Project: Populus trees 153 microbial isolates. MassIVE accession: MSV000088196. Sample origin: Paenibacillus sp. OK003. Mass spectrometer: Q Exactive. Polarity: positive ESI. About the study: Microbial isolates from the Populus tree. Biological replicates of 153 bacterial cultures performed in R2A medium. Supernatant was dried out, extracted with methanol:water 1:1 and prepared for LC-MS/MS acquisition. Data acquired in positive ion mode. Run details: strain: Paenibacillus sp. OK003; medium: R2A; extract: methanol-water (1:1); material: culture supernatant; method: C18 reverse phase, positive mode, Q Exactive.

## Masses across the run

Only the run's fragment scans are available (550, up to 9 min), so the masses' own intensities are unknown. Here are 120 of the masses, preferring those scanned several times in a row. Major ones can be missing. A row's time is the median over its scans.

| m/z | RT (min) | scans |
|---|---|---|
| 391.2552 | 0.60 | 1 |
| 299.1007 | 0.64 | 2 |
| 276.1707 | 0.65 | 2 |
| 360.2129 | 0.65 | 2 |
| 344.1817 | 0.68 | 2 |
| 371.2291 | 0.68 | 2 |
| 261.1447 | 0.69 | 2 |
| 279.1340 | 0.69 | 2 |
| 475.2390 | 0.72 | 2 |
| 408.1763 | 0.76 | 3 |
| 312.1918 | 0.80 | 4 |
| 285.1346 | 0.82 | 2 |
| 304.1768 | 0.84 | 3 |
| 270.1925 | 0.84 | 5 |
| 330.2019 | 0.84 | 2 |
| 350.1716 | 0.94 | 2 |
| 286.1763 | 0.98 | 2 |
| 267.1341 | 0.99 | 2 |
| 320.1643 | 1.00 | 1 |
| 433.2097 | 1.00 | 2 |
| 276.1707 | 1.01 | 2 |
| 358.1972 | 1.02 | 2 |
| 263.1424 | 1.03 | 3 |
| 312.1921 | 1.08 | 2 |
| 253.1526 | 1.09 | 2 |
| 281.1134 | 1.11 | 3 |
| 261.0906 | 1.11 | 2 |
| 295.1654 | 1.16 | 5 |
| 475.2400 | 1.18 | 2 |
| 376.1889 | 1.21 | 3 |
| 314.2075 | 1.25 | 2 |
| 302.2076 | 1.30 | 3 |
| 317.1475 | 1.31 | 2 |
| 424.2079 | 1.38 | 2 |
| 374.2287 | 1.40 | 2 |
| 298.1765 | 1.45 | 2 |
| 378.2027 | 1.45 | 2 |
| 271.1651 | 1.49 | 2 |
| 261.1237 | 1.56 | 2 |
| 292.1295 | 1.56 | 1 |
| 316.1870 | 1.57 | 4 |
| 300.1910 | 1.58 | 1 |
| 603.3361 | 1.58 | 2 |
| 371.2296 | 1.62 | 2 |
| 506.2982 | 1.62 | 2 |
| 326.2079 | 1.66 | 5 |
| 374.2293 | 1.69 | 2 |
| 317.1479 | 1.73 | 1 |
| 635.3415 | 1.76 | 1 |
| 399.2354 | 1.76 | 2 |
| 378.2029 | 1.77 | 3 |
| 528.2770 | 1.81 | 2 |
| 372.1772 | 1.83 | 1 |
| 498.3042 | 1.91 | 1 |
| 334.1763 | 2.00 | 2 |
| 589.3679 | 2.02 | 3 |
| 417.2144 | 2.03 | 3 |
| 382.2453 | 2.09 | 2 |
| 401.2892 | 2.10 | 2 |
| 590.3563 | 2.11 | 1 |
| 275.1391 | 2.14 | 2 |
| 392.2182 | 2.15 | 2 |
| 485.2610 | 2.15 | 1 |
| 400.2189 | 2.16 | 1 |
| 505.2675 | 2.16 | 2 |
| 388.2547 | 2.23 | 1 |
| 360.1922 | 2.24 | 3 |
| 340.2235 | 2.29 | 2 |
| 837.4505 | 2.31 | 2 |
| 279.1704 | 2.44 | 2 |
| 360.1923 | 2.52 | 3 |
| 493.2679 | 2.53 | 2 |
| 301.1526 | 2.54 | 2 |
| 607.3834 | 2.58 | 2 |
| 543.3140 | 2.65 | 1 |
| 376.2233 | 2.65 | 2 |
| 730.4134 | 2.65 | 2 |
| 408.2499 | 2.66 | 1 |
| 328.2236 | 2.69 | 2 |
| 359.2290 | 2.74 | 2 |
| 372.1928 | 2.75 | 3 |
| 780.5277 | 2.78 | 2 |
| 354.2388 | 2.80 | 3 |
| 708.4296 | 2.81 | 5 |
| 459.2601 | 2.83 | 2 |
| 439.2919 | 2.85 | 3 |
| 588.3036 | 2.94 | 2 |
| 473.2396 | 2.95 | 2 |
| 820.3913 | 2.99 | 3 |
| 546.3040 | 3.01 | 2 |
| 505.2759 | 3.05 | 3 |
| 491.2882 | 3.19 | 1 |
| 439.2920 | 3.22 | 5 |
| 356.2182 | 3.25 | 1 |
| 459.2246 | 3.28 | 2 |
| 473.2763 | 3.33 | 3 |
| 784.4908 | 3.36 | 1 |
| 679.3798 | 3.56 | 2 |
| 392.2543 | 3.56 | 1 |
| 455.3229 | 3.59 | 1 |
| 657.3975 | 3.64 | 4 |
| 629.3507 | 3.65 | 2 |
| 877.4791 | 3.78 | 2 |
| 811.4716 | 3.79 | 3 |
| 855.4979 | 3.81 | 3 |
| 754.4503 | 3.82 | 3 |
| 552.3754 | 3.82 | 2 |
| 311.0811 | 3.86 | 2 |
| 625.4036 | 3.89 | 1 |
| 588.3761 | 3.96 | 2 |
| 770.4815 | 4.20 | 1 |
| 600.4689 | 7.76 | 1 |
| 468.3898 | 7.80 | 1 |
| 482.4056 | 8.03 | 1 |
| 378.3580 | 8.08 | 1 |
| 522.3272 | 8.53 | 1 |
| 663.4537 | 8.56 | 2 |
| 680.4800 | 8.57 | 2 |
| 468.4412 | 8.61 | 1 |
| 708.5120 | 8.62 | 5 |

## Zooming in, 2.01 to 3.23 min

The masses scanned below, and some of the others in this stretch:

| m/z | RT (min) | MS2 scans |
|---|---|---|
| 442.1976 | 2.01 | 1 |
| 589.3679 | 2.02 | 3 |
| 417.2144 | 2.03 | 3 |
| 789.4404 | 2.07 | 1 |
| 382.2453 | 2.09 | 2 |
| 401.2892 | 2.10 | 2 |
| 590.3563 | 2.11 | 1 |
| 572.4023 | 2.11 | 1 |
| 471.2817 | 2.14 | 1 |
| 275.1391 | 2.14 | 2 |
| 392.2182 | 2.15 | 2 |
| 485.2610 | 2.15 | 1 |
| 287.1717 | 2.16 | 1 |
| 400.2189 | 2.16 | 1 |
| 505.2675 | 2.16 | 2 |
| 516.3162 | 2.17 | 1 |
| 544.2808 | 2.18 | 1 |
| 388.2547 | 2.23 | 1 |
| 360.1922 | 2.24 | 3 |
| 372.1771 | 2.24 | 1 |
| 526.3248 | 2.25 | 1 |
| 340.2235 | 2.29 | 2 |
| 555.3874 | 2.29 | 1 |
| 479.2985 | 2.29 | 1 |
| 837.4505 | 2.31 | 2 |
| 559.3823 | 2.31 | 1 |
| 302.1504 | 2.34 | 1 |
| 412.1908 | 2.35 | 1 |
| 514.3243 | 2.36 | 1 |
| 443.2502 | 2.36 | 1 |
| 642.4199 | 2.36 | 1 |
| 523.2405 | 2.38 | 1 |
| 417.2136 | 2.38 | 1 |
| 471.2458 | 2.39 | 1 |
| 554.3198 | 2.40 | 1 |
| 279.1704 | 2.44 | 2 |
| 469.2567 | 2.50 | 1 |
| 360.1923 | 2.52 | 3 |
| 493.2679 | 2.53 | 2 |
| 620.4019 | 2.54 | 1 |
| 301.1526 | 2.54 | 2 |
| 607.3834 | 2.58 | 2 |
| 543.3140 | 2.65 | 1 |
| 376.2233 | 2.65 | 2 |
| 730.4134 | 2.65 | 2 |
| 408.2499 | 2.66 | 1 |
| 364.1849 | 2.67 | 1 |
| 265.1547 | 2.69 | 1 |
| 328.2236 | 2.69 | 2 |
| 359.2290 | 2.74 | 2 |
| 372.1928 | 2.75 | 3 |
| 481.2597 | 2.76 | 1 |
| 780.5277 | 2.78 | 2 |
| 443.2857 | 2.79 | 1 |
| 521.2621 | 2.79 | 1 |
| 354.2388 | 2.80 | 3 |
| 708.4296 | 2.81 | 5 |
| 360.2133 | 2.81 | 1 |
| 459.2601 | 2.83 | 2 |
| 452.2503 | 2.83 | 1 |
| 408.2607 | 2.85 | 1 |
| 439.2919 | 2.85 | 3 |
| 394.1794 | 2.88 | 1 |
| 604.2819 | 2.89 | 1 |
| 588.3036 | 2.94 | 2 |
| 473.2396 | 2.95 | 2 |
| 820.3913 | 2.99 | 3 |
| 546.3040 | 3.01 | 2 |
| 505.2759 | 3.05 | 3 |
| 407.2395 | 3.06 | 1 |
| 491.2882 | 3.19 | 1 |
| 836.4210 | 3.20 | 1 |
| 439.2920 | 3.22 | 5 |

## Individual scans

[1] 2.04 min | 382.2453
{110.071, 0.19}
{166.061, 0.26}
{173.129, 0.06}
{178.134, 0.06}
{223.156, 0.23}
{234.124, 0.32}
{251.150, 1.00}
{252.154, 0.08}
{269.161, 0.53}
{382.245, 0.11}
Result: Tentatively CCC(C)C(N)C(=O)NC(Cc1cnc[nH]1)C(=O)NC(CC(C)C)C(=O)O or a related isomer (C18H31N5O4, [M+H]+). Class: Polypeptides.
Peak formulas, by exact mass:
382.245: precursor
269.161: C12H21N4O3+
251.150: C12H19N4O2+
234.124: C12H16N3O2+
223.156: C11H19N4O+
178.134: C10H16N3+
173.129: C8H17N2O2+
166.061: C7H8N3O2+
110.071: C5H8N3+

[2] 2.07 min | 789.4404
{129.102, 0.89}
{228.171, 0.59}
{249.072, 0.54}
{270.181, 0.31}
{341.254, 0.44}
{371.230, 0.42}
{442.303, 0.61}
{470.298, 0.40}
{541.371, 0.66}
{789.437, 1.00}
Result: Unassigned.

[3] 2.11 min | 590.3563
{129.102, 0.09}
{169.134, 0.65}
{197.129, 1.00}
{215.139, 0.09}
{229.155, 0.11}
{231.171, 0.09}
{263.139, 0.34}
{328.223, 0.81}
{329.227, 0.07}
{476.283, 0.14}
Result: Likely formula C30H47N5O7 ([M+H]+, ion C30H48N5O7+).
Peak formulas, by exact mass:
328.223: C16H30N3O4+
263.139: C14H19N2O3+
231.171: C11H23N2O3+
229.155: C11H21N2O3+
215.139: C10H19N2O3+
197.129: C10H17N2O2+
169.134: C9H17N2O+

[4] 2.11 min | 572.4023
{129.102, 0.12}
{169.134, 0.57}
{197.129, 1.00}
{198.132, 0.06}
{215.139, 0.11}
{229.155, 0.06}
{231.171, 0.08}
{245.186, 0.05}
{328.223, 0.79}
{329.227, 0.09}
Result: Tentative composition C28H54N5O7+.
Peak formulas, by exact mass:
328.223: C16H30N3O4+
245.186: C12H25N2O3+
231.171: C11H23N2O3+
229.155: C11H21N2O3+
215.139: C10H19N2O3+
197.129: C10H17N2O2+
169.134: C9H17N2O+

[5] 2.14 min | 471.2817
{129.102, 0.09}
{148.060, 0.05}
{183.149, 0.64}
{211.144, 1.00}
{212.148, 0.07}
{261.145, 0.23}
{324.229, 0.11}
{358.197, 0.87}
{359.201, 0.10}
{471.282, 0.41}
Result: Likely formula C22H38N4O7 ([M+H]+, ion C22H39N4O7+). Class: Polypeptides.
Peak formulas, by exact mass:
471.282: precursor
358.197: C16H28N3O6+
324.229: C17H30N3O3+
261.145: C11H21N2O5+
211.144: C11H19N2O2+
183.149: C10H19N2O+
148.060: C5H10NO4+

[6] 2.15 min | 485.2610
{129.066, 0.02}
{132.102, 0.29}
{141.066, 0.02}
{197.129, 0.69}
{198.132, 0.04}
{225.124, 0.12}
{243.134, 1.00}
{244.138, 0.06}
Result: The ion is C22H37N4O8+.
Peak formulas, by exact mass:
243.134: C11H19N2O4+
225.124: C11H17N2O3+
197.129: C10H17N2O2+
132.102: C6H14NO2+

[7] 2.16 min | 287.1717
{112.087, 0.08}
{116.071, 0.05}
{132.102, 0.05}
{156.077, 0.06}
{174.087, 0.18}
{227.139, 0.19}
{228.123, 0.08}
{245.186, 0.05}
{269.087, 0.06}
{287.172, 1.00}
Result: Likely formula C12H22N4O4 ([M+H]+, ion C12H23N4O4+). Class: Carboxylic acids and derivatives.
Peak formulas, by exact mass:
287.172: precursor
228.123: C11H18NO4+ (CH5N3 lost)
227.139: C11H19N2O3+ (CH4N2O lost)
174.087: C6H12N3O3+
156.077: C6H10N3O2+
132.102: C6H14NO2+
116.071: C5H10NO2+
112.087: C5H10N3+

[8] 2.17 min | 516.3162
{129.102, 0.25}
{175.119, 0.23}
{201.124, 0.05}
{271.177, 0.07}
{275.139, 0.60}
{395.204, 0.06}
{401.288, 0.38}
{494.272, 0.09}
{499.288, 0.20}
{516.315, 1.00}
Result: Likely formula C22H41N7O7 ([M+H]+, ion C22H42N7O7+).
Peak formulas, by exact mass:
516.315: precursor
499.288: C22H39N6O7+ (NH3 lost)
401.288: C18H37N6O4+
395.204: C19H29N3O6+•
275.139: C15H19N2O3+
271.177: C12H23N4O3+
201.124: C9H17N2O3+
175.119: C6H15N4O2+

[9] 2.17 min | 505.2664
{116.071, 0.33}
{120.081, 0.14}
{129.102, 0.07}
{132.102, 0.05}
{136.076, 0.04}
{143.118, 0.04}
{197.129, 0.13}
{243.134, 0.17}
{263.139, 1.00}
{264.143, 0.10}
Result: The ion is C25H37N4O7+.
Peak formulas, by exact mass:
263.139: C14H19N2O3+
243.134: C11H19N2O4+
197.129: C10H17N2O2+
136.076: C8H10NO+
132.102: C6H14NO2+
120.081: C8H10N+
116.071: C5H10NO2+

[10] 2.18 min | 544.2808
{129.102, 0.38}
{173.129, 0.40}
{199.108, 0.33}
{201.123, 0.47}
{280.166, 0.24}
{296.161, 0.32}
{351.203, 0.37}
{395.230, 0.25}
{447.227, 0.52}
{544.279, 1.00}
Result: Likely formula C24H41N5O7S ([M+H]+, ion C24H42N5O7S+). Class: Polypeptides.
Peak formulas, by exact mass:
544.279: precursor
447.227: C19H35N4O6S+ (C5H7NO lost)
395.230: C19H31N4O5+
351.203: C17H27N4O4+
296.161: C14H22N3O4+
280.166: C14H22N3O3+
201.123: C9H17N2O3+
199.108: C9H15N2O3+
173.129: C8H17N2O2+
Possible structures for C24H41N5O7S [M+H]+ (probability):
CSCCC(NC(=O)C(NC(=O)C(NC(=O)C1CCCN1C(=O)C1CCCN1)C(C)O)C(C)C)C(=O)O (in silico): 17%
not listed: 83%

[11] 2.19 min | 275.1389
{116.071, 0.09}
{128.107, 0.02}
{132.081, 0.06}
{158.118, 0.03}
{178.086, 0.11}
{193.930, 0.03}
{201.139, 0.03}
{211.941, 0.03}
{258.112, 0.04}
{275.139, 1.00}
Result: The ion is C15H19N2O3+.
Peak formulas, by exact mass:
275.139: precursor
258.112: C15H16NO3+ (NH3 lost)
201.139: C13H17N2+ (C2H2O3 lost)
178.086: C10H12NO2+ (C5H7NO lost)
132.081: C9H10N+
128.107: C7H14NO+
116.071: C5H10NO2+

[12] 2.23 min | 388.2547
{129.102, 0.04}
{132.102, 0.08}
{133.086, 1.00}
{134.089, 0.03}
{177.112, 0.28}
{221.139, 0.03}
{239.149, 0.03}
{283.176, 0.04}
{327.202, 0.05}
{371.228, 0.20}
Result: C16H34O9, seen as [M+NH4]+; assigned to Octaethylene glycol, OCCOCCOCCOCCOCCOCCOCCOCCO. Class: Organooxygen compounds.
Peak formulas, by exact mass:
371.228: C16H35O9+ (NH3 lost)
327.202: C14H31O8+ (piece *OCCOCCOCCOCCOCCOCCOCCO)
283.176: C12H27O7+ (piece *OCCOCCOCCOCCOCCOCCO)
177.112: C8H17O4+ (piece *CCOCCOCCOCCO)
133.086: C6H13O3+ (piece *CCOCCOCCO)
Possible structures for C16H34O9 [M+NH4]+ (probability):
Octaethylene glycol, OCCOCCOCCOCCOCCOCCOCCOCCO: 91%
not listed: 9%

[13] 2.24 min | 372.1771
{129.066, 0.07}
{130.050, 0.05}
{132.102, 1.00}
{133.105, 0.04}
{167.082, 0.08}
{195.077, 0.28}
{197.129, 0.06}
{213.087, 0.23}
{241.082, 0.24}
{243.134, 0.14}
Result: Likely formula C16H25N3O7 ([M+H]+, ion C16H26N3O7+).
Peak formulas, by exact mass:
243.134: C11H19N2O4+
241.082: C10H13N2O5+
213.087: C9H13N2O4+
197.129: C10H17N2O2+
195.077: C9H11N2O3+
167.082: C8H11N2O2+
132.102: C6H14NO2+
130.050: C5H8NO3+
129.066: C5H9N2O2+
Possible structures (probability):
Glu-Glu-Ile, CCC(C)C(NC(=O)C(CCC(=O)O)NC(=O)C(N)CCC(=O)O)C(=O)O as [M+H-H2O]+: 5%
Glu-Glu-Leu, CC(C)CC(NC(=O)C(CCC(=O)O)NC(=O)C(N)CCC(=O)O)C(=O)O as [M+H-H2O]+: 4%
CCC(C)C(NC(=O)C(CCC(=O)O)NC(=O)C1CCC(=O)N1)C(=O)O as [M+H]+ (in silico): 4%
not listed: 87%

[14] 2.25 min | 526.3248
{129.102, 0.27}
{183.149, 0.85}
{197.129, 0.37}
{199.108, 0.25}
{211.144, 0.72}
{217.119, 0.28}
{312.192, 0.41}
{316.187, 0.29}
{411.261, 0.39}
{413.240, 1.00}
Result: Likely formula C25H43N5O7 ([M+H]+, ion C25H44N5O7+). Class: Polypeptides.
Peak formulas, by exact mass:
413.240: C19H33N4O6+
411.261: C20H35N4O5+
316.187: C14H26N3O5+
312.192: C15H26N3O4+
217.119: C9H17N2O4+
211.144: C11H19N2O2+
199.108: C9H15N2O3+
197.129: C10H17N2O2+
183.149: C10H19N2O+

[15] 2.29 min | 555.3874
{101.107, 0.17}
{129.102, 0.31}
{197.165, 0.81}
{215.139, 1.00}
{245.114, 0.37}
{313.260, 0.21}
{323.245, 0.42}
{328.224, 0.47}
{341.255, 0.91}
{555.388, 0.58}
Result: Likely formula C27H50N6O6 ([M+H]+, ion C27H51N6O6+).
Peak formulas, by exact mass:
555.388: precursor
341.255: C17H33N4O3+
328.224: C16H30N3O4+
323.245: C17H31N4O2+
313.260: C16H33N4O2+
245.114: C10H17N2O5+
215.139: C10H19N2O3+
197.165: C11H21N2O+
101.107: C5H13N2+

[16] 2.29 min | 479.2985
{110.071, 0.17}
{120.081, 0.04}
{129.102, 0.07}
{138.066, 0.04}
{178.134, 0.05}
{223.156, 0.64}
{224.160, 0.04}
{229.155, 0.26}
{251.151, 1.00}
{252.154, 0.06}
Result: The ion is C23H39N6O5+. Class: Polypeptides.
Peak formulas, by exact mass:
251.151: C12H19N4O2+
229.155: C11H21N2O3+
223.156: C11H19N4O+
178.134: C10H16N3+
138.066: C6H8N3O+
120.081: C8H10N+
110.071: C5H8N3+

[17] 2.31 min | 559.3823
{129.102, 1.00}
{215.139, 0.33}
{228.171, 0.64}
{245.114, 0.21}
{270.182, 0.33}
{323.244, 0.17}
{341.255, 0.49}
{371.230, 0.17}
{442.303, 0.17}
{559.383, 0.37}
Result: Likely formula C26H50N6O7 ([M+H]+, ion C26H51N6O7+).
Peak formulas, by exact mass:
559.383: precursor
442.303: C21H40N5O5+
371.230: C17H31N4O5+
341.255: C17H33N4O3+
323.244: C17H31N4O2+
270.182: C13H24N3O3+
245.114: C10H17N2O5+
228.171: C11H22N3O2+
215.139: C10H19N2O3+

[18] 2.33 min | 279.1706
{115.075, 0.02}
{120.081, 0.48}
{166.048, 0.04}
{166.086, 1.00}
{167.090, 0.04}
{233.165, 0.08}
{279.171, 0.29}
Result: The ion is C15H23N2O3+. Class: Carboxylic acids and derivatives. Possibly formed in the source.
Peak formulas, by exact mass:
279.171: precursor
233.165: C14H21N2O+ (CH2O2 lost)
166.086: C9H12NO2+
120.081: C8H10N+

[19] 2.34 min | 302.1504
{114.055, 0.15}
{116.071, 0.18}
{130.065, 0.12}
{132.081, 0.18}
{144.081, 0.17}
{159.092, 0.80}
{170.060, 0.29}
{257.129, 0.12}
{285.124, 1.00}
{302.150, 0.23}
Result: Tentative: trp-pro (C16H19N3O3, [M+H]+), NC(Cc1c[nH]c2ccccc12)C(=O)N1CCCC1C(=O)O, or a close isomer. Belongs to Organic acids and derivatives > Carboxylic acids and derivatives.
Peak formulas, by exact mass:
302.150: precursor
285.124: C16H17N2O3+ (NH3 lost)
257.129: C15H17N2O2+ (CH3NO lost)
170.060: C11H8NO+
159.092: C10H11N2+
144.081: C10H10N+
132.081: C9H10N+

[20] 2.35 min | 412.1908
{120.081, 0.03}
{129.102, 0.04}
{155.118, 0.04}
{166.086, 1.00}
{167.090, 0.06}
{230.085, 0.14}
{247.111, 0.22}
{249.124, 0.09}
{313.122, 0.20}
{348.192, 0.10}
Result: Likely formula C19H29N3O5S ([M+H]+, ion C19H30N3O5S+). Class: Polypeptides.
Peak formulas, by exact mass:
348.192: C18H26N3O4+ (CH4OS lost)
313.122: C14H21N2O4S+ (C5H9NO lost)
249.124: C13H17N2O3+
230.085: C10H16NO3S+
166.086: C9H12NO2+
155.118: C8H15N2O+
Possible structures for C19H29N3O5S [M+H]+ (probability):
CC(C)C(N)C(=O)NC(CCS(C)=O)C(=O)NC(Cc1ccccc1)C(=O)O (in silico): 10%
not listed: 90%

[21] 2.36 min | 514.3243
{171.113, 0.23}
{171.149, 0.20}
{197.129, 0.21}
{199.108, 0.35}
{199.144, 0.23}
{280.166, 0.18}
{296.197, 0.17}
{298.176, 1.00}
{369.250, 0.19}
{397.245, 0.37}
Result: Likely formula C24H43N5O7 ([M+H]+, ion C24H44N5O7+). Class: Polypeptides.
Peak formulas, by exact mass:
397.245: C19H33N4O5+
369.250: C18H33N4O4+
298.176: C14H24N3O4+
296.197: C15H26N3O3+
280.166: C14H22N3O3+
199.144: C10H19N2O2+
199.108: C9H15N2O3+
197.129: C10H17N2O2+
171.149: C9H19N2O+
171.113: C8H15N2O2+
Possible structures for C24H43N5O7 [M+H]+ (probability):
CC(C)C(NC(=O)C(NC(=O)C(NC(=O)C1CCCN1C(=O)C(N)C(C)O)C(C)C)C(C)C)C(=O)O (in silico): 11%
not listed: 89%

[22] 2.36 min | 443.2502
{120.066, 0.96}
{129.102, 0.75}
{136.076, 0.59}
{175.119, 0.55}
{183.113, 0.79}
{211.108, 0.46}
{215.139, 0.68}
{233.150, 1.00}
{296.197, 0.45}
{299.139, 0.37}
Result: Likely formula C20H34N4O7 ([M+H]+, ion C20H35N4O7+).
Peak formulas, by exact mass:
299.139: C17H19N2O3+
296.197: C15H26N3O3+
233.150: C10H21N2O4+
215.139: C10H19N2O3+
211.108: C10H15N2O3+
183.113: C9H15N2O2+
175.119: C6H15N4O2+
136.076: C8H10NO+
120.066: C4H10NO3+

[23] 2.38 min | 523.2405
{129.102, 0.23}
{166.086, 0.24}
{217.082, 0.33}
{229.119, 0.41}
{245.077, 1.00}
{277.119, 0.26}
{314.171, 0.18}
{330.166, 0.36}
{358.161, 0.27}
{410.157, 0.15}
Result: Likely formula C24H34N4O9 ([M+H]+, ion C24H35N4O9+).
Peak formulas, by exact mass:
410.157: C18H24N3O8+
358.161: C15H24N3O7+
330.166: C14H24N3O6+
314.171: C14H24N3O5+
277.119: C14H17N2O4+
245.077: C9H13N2O6+
229.119: C10H17N2O4+
217.082: C8H13N2O5+
166.086: C9H12NO2+

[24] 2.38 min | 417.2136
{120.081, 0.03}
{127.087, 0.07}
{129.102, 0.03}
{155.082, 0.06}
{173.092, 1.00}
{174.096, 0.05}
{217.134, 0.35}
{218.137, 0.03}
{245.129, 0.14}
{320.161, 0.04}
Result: Likely formula C21H28N4O5 ([M+H]+, ion C21H29N4O5+).
Peak formulas, by exact mass:
245.129: C14H17N2O2+
217.134: C13H17N2O+
173.092: C7H13N2O3+
155.082: C7H11N2O2+
127.087: C6H11N2O+
Possible structures for C21H28N4O5 [M+H]+ (probability):
O=C(O)CNC(=O)C1CCCN1C(=O)C(Cc1ccccc1)NC(=O)C1CCCN1: 52%
not listed: 48%

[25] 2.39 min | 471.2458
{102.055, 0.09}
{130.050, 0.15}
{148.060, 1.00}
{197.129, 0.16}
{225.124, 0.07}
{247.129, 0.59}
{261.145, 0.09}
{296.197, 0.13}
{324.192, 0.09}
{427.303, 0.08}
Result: Likely formula C21H34N4O8 ([M+H]+, ion C21H35N4O8+). Class: Polypeptides.
Peak formulas, by exact mass:
324.192: C16H26N3O4+
296.197: C15H26N3O3+
261.145: C11H21N2O5+
247.129: C10H19N2O5+
225.124: C11H17N2O3+
197.129: C10H17N2O2+
148.060: C5H10NO4+
130.050: C5H8NO3+
102.055: C4H8NO2+

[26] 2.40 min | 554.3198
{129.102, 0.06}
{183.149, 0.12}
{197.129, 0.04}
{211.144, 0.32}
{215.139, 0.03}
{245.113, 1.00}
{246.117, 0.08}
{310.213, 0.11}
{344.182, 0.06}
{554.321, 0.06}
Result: Likely formula C26H43N5O8 ([M+H]+, ion C26H44N5O8+).
Peak formulas, by exact mass:
554.321: precursor
344.182: C15H26N3O6+
310.213: C16H28N3O3+
245.113: C10H17N2O5+
211.144: C11H19N2O2+
183.149: C10H19N2O+
Possible structures for C26H43N5O8 [M+H]+ (probability):
CC(C)CC(N)C(=O)N1CCCC1C(=O)NC(C(=O)N1CCCC1C(=O)NC(CCC(=O)O)C(=O)O)C(C)C (in silico): 9%
CCC(C)C(N)C(=O)N1CCCC1C(=O)NC(C(=O)N1CCCC1C(=O)NC(CCC(=O)O)C(=O)O)C(C)C (in silico): 3%
not listed: 88%

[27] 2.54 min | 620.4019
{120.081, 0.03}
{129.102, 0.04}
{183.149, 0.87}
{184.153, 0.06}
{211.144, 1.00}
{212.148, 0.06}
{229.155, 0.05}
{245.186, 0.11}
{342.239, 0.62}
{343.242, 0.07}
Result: Tentative composition C32H54N5O7+.
Peak formulas, by exact mass:
342.239: C17H32N3O4+
245.186: C12H25N2O3+
229.155: C11H21N2O3+
211.144: C11H19N2O2+
183.149: C10H19N2O+

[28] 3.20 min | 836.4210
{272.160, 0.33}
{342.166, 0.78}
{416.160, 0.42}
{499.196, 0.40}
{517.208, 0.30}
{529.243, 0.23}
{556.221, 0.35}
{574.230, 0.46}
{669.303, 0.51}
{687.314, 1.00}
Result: No confident match or formula.

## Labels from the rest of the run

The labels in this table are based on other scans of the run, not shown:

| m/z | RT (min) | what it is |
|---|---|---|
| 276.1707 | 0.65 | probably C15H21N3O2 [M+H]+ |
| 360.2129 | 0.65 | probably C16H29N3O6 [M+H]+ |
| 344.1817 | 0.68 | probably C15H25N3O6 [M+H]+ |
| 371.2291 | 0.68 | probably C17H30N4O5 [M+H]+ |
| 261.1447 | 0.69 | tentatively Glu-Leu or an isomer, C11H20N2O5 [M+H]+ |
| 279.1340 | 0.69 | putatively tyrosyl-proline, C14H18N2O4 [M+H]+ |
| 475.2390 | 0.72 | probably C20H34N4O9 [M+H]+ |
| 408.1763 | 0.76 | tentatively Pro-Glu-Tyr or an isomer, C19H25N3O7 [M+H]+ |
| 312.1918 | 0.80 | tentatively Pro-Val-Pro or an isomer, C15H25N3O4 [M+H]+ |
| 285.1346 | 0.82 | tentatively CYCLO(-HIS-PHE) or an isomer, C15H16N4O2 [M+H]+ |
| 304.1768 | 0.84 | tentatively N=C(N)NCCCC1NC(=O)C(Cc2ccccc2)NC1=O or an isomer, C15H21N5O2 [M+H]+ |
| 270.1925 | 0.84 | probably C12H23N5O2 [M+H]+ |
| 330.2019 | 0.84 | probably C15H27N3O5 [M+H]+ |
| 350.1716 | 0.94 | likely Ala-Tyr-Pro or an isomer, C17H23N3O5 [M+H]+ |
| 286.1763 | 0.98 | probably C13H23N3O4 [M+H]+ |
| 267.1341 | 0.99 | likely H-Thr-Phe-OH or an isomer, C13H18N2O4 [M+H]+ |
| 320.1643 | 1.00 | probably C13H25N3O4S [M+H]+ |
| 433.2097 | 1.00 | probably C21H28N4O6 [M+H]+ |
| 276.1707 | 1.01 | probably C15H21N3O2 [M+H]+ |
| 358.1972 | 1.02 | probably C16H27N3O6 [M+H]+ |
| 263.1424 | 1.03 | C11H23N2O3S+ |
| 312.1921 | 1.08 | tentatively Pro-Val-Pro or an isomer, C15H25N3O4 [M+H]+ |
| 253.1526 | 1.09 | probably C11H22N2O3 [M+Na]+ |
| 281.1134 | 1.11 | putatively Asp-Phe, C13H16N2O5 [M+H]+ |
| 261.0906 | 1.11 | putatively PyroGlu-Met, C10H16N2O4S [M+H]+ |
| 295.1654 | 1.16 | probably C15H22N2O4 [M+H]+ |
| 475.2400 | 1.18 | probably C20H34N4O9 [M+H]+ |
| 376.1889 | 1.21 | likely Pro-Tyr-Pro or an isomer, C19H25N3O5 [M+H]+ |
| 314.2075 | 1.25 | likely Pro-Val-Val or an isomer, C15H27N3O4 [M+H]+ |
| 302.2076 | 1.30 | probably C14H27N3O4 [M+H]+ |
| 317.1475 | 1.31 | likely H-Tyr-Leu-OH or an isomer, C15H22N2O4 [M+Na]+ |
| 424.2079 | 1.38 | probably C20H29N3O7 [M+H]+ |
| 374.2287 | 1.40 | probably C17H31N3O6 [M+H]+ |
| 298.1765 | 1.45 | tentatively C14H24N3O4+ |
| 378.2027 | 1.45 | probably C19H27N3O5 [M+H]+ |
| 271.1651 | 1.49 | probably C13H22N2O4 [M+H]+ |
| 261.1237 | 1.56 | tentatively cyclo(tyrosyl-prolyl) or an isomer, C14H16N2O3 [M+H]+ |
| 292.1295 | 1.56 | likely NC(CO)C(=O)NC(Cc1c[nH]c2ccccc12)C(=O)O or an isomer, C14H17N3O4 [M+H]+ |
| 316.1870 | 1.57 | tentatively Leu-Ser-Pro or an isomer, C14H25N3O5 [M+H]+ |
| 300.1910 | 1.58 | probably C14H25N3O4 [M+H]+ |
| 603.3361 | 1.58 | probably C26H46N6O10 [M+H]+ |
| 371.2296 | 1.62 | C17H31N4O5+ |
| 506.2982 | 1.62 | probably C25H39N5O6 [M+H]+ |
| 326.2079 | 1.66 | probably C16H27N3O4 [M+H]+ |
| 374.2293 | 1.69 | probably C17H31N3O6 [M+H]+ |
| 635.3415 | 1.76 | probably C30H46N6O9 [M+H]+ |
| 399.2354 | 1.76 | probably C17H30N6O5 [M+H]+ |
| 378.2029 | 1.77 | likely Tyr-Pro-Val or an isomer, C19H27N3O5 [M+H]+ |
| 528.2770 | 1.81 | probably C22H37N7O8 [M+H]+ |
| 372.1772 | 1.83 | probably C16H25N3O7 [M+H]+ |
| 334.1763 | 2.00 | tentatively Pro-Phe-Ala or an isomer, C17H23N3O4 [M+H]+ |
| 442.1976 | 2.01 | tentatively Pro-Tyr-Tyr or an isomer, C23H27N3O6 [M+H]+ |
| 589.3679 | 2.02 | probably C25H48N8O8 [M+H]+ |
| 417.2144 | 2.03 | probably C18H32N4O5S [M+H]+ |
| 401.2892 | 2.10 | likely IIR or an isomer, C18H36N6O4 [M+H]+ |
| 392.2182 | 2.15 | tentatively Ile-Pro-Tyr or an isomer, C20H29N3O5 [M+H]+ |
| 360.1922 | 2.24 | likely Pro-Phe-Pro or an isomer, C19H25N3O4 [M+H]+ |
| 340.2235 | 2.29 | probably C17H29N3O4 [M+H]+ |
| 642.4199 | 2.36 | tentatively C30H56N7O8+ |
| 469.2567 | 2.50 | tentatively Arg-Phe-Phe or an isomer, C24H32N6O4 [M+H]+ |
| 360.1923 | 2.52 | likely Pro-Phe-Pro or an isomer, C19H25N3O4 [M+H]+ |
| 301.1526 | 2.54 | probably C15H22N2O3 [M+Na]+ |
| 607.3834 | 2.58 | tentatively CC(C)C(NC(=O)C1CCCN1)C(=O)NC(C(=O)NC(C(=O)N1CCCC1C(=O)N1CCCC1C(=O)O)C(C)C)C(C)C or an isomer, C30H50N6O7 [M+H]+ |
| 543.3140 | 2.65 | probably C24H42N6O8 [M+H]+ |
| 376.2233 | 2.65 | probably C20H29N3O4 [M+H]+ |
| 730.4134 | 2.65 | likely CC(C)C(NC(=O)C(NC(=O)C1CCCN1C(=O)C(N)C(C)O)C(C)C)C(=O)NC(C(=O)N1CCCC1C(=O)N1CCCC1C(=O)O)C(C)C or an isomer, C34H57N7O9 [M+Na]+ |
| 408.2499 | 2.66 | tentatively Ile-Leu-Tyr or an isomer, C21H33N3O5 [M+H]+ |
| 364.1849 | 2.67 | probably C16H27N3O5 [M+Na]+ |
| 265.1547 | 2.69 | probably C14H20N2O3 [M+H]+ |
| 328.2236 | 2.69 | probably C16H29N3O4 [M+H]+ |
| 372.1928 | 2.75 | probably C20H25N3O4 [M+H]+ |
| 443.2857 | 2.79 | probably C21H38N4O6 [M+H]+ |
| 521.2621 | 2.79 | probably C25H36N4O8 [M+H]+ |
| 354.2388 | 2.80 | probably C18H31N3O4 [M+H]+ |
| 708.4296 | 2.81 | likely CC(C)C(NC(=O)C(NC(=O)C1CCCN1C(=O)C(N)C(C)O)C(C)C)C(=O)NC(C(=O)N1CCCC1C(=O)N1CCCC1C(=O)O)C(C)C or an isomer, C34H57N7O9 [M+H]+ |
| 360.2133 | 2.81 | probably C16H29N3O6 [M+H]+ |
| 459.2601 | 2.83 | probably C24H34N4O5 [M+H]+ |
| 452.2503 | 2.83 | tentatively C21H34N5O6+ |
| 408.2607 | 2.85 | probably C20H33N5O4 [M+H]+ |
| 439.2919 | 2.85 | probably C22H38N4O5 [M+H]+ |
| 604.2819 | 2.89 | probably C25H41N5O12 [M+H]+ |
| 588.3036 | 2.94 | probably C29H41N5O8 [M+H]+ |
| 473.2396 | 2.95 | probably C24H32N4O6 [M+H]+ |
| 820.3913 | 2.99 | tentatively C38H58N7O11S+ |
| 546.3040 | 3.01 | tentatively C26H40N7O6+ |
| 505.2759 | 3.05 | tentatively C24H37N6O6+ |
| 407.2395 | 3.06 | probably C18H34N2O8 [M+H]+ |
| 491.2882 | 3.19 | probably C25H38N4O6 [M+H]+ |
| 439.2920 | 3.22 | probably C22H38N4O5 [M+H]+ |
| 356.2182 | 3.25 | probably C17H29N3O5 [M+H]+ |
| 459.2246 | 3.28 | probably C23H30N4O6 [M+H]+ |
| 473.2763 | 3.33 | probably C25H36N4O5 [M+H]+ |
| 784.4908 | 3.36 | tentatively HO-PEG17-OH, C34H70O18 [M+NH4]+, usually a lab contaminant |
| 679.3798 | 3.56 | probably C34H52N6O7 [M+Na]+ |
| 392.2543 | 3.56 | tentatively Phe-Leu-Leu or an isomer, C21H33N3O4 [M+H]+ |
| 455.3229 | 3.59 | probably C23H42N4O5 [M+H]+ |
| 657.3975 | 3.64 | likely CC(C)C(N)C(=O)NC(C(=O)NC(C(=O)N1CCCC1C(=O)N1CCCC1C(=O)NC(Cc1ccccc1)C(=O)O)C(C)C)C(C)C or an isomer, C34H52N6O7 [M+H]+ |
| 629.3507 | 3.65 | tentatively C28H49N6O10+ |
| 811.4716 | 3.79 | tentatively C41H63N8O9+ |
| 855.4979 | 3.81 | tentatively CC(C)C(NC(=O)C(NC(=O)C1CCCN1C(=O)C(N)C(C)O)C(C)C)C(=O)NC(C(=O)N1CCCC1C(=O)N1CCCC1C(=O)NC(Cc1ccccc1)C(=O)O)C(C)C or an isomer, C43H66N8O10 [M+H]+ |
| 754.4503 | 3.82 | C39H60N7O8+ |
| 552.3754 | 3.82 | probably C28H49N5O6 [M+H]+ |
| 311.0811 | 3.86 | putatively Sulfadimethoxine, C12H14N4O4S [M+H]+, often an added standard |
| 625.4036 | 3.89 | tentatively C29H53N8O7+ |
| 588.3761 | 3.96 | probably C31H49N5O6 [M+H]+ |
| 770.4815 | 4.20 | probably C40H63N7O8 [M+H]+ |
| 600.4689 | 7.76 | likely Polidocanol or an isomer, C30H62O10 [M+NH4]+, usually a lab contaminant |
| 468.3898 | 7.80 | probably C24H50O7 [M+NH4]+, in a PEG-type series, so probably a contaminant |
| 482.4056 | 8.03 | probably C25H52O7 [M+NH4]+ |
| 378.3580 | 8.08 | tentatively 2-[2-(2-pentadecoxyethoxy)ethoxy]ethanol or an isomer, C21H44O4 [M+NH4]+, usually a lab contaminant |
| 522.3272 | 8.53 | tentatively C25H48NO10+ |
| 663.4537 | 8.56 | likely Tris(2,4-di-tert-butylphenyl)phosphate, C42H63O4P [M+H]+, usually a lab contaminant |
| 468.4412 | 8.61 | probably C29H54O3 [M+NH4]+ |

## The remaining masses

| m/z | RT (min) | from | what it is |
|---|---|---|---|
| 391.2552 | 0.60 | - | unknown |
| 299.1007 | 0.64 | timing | probably [M+K]+ of the molecule that gives 261.1447 (tentatively Glu-Leu or an isomer) |
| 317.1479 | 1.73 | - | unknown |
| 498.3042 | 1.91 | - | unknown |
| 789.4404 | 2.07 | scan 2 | unknown |
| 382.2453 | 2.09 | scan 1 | tentatively CCC(C)C(N)C(=O)NC(Cc1cnc[nH]1)C(=O)NC(CC(C)C)C(=O)O or an isomer, C18H31N5O4 [M+H]+ |
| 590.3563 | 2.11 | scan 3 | probably C30H47N5O7 [M+H]+ |
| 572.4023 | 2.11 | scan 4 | tentatively C28H54N5O7+ |
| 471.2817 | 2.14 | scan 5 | probably C22H38N4O7 [M+H]+ |
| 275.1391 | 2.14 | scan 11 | C15H19N2O3+ |
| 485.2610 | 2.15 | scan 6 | C22H37N4O8+ |
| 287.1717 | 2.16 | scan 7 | probably C12H22N4O4 [M+H]+ |
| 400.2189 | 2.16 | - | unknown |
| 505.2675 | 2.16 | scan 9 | C25H37N4O7+ |
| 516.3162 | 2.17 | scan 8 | probably C22H41N7O7 [M+H]+ |
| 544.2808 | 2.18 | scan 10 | probably C24H41N5O7S [M+H]+ |
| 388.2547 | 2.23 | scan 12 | Octaethylene glycol, C16H34O9 [M+NH4]+, usually a lab contaminant |
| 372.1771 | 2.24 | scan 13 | probably C16H25N3O7 [M+H]+ |
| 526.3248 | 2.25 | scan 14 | probably C25H43N5O7 [M+H]+ |
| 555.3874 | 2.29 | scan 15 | probably C27H50N6O6 [M+H]+ |
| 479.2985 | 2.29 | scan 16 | C23H39N6O5+ |
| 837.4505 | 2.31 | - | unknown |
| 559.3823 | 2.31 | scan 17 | probably C26H50N6O7 [M+H]+ |
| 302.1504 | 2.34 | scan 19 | tentatively trp-pro or an isomer, C16H19N3O3 [M+H]+ |
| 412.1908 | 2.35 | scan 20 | probably C19H29N3O5S [M+H]+ |
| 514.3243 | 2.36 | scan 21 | probably C24H43N5O7 [M+H]+ |
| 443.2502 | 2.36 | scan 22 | probably C20H34N4O7 [M+H]+ |
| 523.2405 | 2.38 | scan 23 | probably C24H34N4O9 [M+H]+ |
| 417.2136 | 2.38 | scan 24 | probably C21H28N4O5 [M+H]+ |
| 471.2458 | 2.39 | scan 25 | probably C21H34N4O8 [M+H]+ |
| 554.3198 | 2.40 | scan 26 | probably C26H43N5O8 [M+H]+ |
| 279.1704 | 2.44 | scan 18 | C15H23N2O3+ |
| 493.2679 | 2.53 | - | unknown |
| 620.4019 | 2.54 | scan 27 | tentatively C32H54N5O7+ |
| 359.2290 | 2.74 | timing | probably [M+NH4]+ of the molecule that gives 364.1849 (C16H27N3O5) |
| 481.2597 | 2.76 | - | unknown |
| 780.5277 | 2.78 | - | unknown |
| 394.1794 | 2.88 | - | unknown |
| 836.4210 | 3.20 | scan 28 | unknown |
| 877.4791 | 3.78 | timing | probably [M+Na]+ of the molecule that gives 855.4979 (C43H66N8O10) |
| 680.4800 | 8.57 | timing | probably [M+NH4]+ of the molecule that gives 663.4537 (likely Tris(2,4-di-tert-butylphenyl)phosphate), usually a lab contaminant |
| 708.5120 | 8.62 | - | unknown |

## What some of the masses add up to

- At 0.69 min, 2 masses probably come from one molecule, tentatively Glu-Leu or an isomer (C11H20N2O5): 261.1447 [M+H]+ and 299.1007 [M+K]+.
- At 2.67 min, 2 masses probably come from one molecule, C16H27N3O5: 364.1849 [M+Na]+ and 359.2290 [M+NH4]+.
- At 3.81 min, 2 masses probably come from one molecule, tentatively CC(C)C(NC(=O)C(NC(=O)C1CCCN1C(=O)C(N)C(C)O)C(C)C)C(=O)NC(C(=O)N1CCCC1C(=O)N1CCCC1C(=O)NC(Cc1ccccc1)C(=O)O)C(C)C or an isomer (C43H66N8O10): 855.4979 [M+H]+ and 877.4791 [M+Na]+.
- At 8.56 min, 2 masses probably come from one molecule, likely Tris(2,4-di-tert-butylphenyl)phosphate (C42H63O4P), usually a lab contaminant: 663.4537 [M+H]+ and 680.4800 [M+NH4]+.